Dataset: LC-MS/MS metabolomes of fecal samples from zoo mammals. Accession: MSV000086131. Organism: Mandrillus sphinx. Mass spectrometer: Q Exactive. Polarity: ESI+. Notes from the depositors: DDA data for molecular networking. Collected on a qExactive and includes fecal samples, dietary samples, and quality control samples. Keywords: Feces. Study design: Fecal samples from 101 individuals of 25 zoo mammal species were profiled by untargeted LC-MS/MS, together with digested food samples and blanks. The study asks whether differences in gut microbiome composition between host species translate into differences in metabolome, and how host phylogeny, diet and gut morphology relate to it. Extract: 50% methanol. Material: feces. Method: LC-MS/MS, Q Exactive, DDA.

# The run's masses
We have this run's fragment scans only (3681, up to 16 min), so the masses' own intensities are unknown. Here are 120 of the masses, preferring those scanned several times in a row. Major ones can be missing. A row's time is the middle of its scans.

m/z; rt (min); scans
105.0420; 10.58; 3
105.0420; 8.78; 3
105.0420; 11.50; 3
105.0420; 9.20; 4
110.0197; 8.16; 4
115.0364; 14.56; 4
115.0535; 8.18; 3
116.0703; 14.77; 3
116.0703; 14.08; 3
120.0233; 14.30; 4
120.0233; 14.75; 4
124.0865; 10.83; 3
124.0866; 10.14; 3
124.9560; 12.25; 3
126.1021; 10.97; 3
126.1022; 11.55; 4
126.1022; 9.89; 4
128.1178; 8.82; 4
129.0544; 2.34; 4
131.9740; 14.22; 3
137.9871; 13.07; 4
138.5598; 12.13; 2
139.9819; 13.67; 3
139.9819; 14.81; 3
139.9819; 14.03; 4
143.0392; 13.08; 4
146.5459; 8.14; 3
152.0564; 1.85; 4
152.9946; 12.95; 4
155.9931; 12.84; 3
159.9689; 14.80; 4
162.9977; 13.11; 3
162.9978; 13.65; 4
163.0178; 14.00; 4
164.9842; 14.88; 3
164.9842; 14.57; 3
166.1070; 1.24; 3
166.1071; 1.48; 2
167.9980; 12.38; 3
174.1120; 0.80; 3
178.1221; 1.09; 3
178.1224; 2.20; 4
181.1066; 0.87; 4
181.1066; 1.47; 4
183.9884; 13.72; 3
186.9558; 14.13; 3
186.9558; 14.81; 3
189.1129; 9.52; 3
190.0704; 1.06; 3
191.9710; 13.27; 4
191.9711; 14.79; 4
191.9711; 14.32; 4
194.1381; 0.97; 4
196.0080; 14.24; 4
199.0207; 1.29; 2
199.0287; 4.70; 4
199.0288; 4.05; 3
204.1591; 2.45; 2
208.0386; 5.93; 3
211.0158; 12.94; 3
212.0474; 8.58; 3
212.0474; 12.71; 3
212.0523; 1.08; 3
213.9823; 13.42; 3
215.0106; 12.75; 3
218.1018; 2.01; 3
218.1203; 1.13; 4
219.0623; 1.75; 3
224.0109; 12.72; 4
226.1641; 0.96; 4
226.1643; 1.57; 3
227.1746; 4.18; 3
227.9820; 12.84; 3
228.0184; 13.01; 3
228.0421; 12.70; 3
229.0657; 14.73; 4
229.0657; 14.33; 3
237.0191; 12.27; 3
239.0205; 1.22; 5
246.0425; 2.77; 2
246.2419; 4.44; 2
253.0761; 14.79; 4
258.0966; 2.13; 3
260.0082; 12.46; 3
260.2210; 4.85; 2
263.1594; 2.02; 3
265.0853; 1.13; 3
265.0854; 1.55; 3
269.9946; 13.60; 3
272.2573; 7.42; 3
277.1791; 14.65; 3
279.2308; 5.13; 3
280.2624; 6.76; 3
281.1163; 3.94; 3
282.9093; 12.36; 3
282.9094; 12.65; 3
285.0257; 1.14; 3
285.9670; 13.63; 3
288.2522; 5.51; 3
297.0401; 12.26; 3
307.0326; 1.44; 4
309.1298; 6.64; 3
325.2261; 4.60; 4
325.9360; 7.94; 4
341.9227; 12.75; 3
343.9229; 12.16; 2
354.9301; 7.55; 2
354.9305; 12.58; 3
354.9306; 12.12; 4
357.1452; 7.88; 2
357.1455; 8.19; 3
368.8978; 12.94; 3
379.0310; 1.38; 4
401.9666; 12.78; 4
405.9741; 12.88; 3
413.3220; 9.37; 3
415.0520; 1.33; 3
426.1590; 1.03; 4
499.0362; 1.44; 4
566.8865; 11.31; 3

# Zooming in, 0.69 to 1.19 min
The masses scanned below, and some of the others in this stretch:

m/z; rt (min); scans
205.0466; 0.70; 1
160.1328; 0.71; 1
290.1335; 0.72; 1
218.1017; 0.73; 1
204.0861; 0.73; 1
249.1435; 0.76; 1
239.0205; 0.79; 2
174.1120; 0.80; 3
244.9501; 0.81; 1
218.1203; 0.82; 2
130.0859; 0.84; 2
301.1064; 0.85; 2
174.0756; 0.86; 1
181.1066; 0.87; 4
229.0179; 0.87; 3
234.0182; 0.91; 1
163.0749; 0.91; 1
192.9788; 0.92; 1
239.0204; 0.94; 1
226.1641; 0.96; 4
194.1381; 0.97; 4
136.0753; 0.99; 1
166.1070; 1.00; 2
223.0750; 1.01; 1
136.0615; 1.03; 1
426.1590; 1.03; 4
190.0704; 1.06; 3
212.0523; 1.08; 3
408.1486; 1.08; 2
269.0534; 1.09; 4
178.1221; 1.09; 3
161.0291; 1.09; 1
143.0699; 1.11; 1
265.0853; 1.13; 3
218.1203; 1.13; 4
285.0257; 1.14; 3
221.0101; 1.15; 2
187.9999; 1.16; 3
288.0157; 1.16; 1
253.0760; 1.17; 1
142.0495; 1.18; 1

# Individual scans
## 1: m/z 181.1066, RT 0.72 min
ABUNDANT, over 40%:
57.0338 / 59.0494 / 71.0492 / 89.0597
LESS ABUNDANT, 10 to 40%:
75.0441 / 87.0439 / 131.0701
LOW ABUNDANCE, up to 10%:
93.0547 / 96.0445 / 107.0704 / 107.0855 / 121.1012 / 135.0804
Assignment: Ion C7H17O5+, likely [M+H]+ of C7H16O5; structure open. Estimated probability 0.97. Class: Glycerolipids.
Candidates for C7H16O5 [M+H]+, with the chance of each: 3-(2-hydroxy-3-methoxypropoxy)propane-1,2-diol, COCC(O)COCC(O)CO: 16% | 3-[(2S)-3-hydroxy-2-methoxypropoxy]propane-1,2-diol, COC(CO)COCC(O)CO: 12% | COCC(CO)OC(CO)CO (in silico): 5% | 2-(2-hydroxy-3-methoxypropoxy)propane-1,3-diol, COCC(O)COC(CO)CO: 4% | something else: 63%
Peak assignments: 57.0338 C3H5O+ | 59.0494 C3H7O+ | 71.0492 C4H7O+ | 75.0441 C3H7O2+ | 87.0439 C4H7O2+ | 89.0597 C4H9O2+ loss of C3H8O3 | 93.0547 C3H9O3+ loss of C4H8O2 | 107.0704 C4H11O3+ loss of C3H6O2 | 131.0701 C6H11O3+

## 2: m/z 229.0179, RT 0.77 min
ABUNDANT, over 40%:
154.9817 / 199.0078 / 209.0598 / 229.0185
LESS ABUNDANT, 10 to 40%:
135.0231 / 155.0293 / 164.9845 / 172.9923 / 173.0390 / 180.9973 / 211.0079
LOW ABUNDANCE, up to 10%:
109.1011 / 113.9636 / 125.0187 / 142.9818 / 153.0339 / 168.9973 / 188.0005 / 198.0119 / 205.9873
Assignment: Neutral losses: H2O to 211.0079, CH2O to 199.0078.

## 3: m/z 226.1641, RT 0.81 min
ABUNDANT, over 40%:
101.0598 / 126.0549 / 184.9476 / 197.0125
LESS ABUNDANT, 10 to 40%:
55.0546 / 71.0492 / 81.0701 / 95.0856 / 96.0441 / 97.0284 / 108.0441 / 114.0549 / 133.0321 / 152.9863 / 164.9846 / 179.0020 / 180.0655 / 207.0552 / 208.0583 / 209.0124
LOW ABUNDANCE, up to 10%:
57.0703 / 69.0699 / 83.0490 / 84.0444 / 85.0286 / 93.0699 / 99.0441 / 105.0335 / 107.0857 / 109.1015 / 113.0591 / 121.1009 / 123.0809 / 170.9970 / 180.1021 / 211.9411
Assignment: Fragments with one fitting formula: 109.1015 C8H13+, 107.0857 C8H11+, 95.0856 C7H11+, 93.0699 C7H9+, 81.0701 C6H9+, 69.0699 C5H9+, 57.0703 C4H9+, 55.0546 C4H7+.

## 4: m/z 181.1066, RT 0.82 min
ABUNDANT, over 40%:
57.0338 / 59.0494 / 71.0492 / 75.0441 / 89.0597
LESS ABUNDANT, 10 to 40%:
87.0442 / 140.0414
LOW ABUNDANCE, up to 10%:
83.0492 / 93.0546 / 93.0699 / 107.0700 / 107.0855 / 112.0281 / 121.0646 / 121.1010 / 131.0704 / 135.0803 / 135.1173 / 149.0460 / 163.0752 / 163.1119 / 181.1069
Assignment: Ion C7H17O5+, likely [M+H]+ of C7H16O5; structure open. Estimated probability 0.95.
Candidates for C7H16O5 [M+H]+, with the chance of each: 3-(2-hydroxy-3-methoxypropoxy)propane-1,2-diol, COCC(O)COCC(O)CO: 11% | 3-[(2S)-3-hydroxy-2-methoxypropoxy]propane-1,2-diol, COC(CO)COCC(O)CO: 8% | COCC(CO)OC(CO)CO (in silico): 3% | something else: 78%
Peak assignments: 57.0338 C3H5O+ | 59.0494 C3H7O+ | 71.0492 C4H7O+ | 75.0441 C3H7O2+ | 83.0492 C5H7O+ | 87.0442 C4H7O2+ | 89.0597 C4H9O2+ loss of C3H8O3 | 93.0546 C3H9O3+ loss of C4H8O2 | 107.0700 C4H11O3+ loss of C3H6O2 | 131.0704 C6H11O3+ | 181.1069 C7H17O5+ (precursor)

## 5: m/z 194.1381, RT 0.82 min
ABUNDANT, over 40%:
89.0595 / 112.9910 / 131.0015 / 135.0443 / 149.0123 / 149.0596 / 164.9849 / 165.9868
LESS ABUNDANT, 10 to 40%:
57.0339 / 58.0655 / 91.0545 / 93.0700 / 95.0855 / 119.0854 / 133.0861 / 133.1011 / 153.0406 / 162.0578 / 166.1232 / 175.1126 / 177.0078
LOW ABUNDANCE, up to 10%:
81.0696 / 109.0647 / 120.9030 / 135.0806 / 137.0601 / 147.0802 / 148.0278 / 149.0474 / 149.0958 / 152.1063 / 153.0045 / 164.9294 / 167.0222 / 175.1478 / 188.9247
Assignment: Ion formula probably C8H20NO4+.

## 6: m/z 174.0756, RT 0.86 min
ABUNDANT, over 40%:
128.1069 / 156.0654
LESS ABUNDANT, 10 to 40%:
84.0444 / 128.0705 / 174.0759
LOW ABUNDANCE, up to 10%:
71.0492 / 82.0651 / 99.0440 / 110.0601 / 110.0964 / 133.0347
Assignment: Composition C7H12NO4+; not identified further. Estimated probability 1.00.
Peak assignments: 84.0444 C4H6NO+ loss of C3H6O3 | 99.0440 C5H7O2+ loss of C2H5NO2 | 110.0601 C6H8NO+ loss of CH2O2 + H2O | 128.0705 C6H10NO2+ loss of CH2O2 | 156.0654 C7H10NO3+ loss of H2O | 174.0759 C7H12NO4+ (precursor)

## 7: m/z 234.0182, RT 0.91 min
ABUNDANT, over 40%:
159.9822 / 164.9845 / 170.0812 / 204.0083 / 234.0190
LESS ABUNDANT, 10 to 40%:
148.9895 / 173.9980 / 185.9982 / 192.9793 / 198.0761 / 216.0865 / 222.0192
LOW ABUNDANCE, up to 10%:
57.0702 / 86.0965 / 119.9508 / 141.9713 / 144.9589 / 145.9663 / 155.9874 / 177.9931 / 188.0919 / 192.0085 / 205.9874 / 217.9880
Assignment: Probably not a sample metabolite as such: iron adduct ion, FeC7H14O5+. Estimated probability 0.87.

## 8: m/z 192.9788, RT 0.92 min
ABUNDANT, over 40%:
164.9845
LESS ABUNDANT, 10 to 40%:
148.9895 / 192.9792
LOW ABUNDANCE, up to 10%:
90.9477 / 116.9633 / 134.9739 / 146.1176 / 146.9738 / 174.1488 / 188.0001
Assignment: Likely inorganic or metal-containing ion. Estimated probability 0.80.

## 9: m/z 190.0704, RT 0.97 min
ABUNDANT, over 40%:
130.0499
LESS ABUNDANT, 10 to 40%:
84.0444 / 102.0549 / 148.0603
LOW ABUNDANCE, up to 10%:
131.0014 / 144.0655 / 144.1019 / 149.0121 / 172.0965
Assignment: C7H11NO5, seen as [M+H]+. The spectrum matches N-acetyl-dl-glutamic acid, CC(O)=NC(CCC(=O)O)C(=O)O (MSI level 2). A positional isomer or stereoisomer could give the same spectrum.
Peak assignments: 84.0444 C4H6NO+ | 102.0549 C4H8NO2+ loss of C3H4O3 | 130.0499 C5H8NO3+ (piece *CC(N=C(C)O)C(=O)O) | 144.0655 C6H10NO3+ loss of CH2O2 | 148.0603 C5H10NO4+ loss of C2H2O

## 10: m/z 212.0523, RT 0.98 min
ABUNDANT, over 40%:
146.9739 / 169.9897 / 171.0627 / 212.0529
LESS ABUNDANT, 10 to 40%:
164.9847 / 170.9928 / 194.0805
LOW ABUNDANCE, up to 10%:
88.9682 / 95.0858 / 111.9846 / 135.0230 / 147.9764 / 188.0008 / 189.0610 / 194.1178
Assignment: Appears at about the same time as scan 9, and the two masses fit one molecule, C7H11NO5, as [M+H]+ there and [M+Na]+ here. That would make the ion C7H11NNaO5+.

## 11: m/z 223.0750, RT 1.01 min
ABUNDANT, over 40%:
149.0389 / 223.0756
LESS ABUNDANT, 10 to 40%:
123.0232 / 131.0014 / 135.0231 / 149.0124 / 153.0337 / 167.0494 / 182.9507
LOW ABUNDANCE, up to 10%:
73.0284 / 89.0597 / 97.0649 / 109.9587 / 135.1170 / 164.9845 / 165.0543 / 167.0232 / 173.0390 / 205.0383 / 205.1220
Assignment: Ion formula probably C10H16NaO2S+. Another ion of the same compound would help confirm this. Estimated probability 0.62.
Peak assignments: 123.0232 C5H8NaS+ | 135.0231 C6H8NaS+ loss of C4H8O2 | 135.1170 C10H15+ loss of HNaO2S | 149.0389 C7H10NaS+ loss of C3H6O2 | 153.0337 C6H10NaOS+ loss of C4H6O | 167.0494 C7H12NaOS+ loss of C3H4O | 223.0756 C10H16NaO2S+ (precursor)

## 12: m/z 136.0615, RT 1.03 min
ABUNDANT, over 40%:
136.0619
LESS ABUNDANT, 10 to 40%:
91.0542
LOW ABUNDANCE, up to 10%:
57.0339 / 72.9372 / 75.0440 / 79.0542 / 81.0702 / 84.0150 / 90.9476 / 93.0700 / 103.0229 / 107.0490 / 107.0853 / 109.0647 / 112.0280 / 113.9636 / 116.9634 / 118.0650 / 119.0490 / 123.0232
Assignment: Ion formula probably C5H6N5+.

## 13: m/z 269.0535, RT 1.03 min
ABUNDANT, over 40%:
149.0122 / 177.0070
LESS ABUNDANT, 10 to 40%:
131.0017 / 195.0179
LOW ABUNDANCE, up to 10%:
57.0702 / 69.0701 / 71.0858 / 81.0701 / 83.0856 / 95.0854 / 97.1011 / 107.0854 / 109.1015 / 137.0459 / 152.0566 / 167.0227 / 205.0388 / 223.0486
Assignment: Likely metal adduct ion. Estimated probability 0.77.

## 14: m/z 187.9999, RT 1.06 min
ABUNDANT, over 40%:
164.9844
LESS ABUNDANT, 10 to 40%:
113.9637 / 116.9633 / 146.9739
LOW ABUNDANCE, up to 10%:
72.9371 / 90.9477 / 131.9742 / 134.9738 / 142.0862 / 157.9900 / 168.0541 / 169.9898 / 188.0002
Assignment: Likely inorganic or metal-containing ion. Estimated probability 0.80.

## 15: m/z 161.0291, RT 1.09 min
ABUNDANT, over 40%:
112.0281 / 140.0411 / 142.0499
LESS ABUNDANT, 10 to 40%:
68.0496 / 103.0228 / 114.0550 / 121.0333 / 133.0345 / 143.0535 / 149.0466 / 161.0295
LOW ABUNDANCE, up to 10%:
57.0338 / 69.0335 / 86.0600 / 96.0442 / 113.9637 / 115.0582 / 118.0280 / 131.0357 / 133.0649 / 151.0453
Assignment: Probably not a sample metabolite as such: magnesium adduct ion, MgC5H8NO2Na+. Estimated probability 0.55.

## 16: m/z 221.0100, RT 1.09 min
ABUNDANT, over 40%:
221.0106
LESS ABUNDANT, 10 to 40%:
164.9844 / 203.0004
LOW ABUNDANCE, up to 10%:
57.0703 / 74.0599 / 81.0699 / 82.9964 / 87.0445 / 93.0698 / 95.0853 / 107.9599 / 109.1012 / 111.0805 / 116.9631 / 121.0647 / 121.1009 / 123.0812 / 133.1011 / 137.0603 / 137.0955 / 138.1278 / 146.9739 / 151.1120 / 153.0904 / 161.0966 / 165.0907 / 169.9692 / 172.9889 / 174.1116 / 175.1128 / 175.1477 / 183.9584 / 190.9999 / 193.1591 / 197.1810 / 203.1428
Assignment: Probably not a sample metabolite as such: iron adduct ion, FeC6H13O5+. Estimated probability 0.71.

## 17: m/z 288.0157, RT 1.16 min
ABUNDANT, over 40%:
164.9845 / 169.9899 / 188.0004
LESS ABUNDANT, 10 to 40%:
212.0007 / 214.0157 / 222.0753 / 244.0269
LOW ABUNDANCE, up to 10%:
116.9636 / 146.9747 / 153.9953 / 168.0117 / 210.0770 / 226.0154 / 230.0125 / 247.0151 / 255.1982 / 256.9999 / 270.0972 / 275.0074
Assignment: Probably not a sample metabolite as such: iron adduct ion, FeC9H14NO6+. Estimated probability 0.77.

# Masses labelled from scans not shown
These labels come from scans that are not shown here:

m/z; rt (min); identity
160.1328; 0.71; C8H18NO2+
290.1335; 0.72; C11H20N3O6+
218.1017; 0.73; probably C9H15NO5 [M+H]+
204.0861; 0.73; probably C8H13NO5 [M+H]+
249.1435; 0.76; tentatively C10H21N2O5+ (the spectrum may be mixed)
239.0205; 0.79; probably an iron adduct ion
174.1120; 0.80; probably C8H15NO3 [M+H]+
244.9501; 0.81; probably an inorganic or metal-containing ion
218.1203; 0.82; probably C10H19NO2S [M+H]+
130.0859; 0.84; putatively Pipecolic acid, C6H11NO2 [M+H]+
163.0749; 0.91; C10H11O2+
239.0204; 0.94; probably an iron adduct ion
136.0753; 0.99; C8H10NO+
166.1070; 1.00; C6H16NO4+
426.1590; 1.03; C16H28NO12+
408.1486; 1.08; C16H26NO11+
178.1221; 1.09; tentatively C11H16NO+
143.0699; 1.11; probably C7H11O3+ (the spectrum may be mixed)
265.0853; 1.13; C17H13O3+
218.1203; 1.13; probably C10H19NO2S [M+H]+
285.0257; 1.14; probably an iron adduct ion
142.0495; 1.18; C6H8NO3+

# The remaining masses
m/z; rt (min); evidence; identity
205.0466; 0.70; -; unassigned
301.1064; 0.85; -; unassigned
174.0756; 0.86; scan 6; C7H12NO4+
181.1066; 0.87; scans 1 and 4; probably C7H16O5 [M+H]+
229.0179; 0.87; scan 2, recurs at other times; unassigned (perhaps background, or a peak's tail)
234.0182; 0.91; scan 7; probably an iron adduct ion
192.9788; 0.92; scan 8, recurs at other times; probably an inorganic or metal-containing ion (perhaps background, or a peak's tail)
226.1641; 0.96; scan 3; unassigned
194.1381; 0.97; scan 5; tentatively C8H20NO4+
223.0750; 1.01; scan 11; tentatively C10H16NaO2S+
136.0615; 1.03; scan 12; tentatively C5H6N5+
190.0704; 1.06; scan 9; putatively N-acetyl-dl-glutamic acid, C7H11NO5 [M+H]+
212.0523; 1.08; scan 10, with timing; probably [M+Na]+ of the molecule that gives 190.0704 (putatively N-acetyl-dl-glutamic acid)
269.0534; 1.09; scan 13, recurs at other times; probably a metal adduct ion (perhaps background, or a peak's tail)
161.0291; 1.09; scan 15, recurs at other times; probably a magnesium adduct ion (perhaps background, or a peak's tail)
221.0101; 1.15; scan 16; probably an iron adduct ion
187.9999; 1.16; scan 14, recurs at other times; probably an inorganic or metal-containing ion (perhaps background, or a peak's tail)
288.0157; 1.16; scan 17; probably an iron adduct ion
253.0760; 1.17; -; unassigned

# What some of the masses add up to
- At 1.06 min, 2 masses probably come from one molecule, putatively N-acetyl-dl-glutamic acid (C7H11NO5): 190.0704 [M+H]+ and 212.0523 [M+Na]+.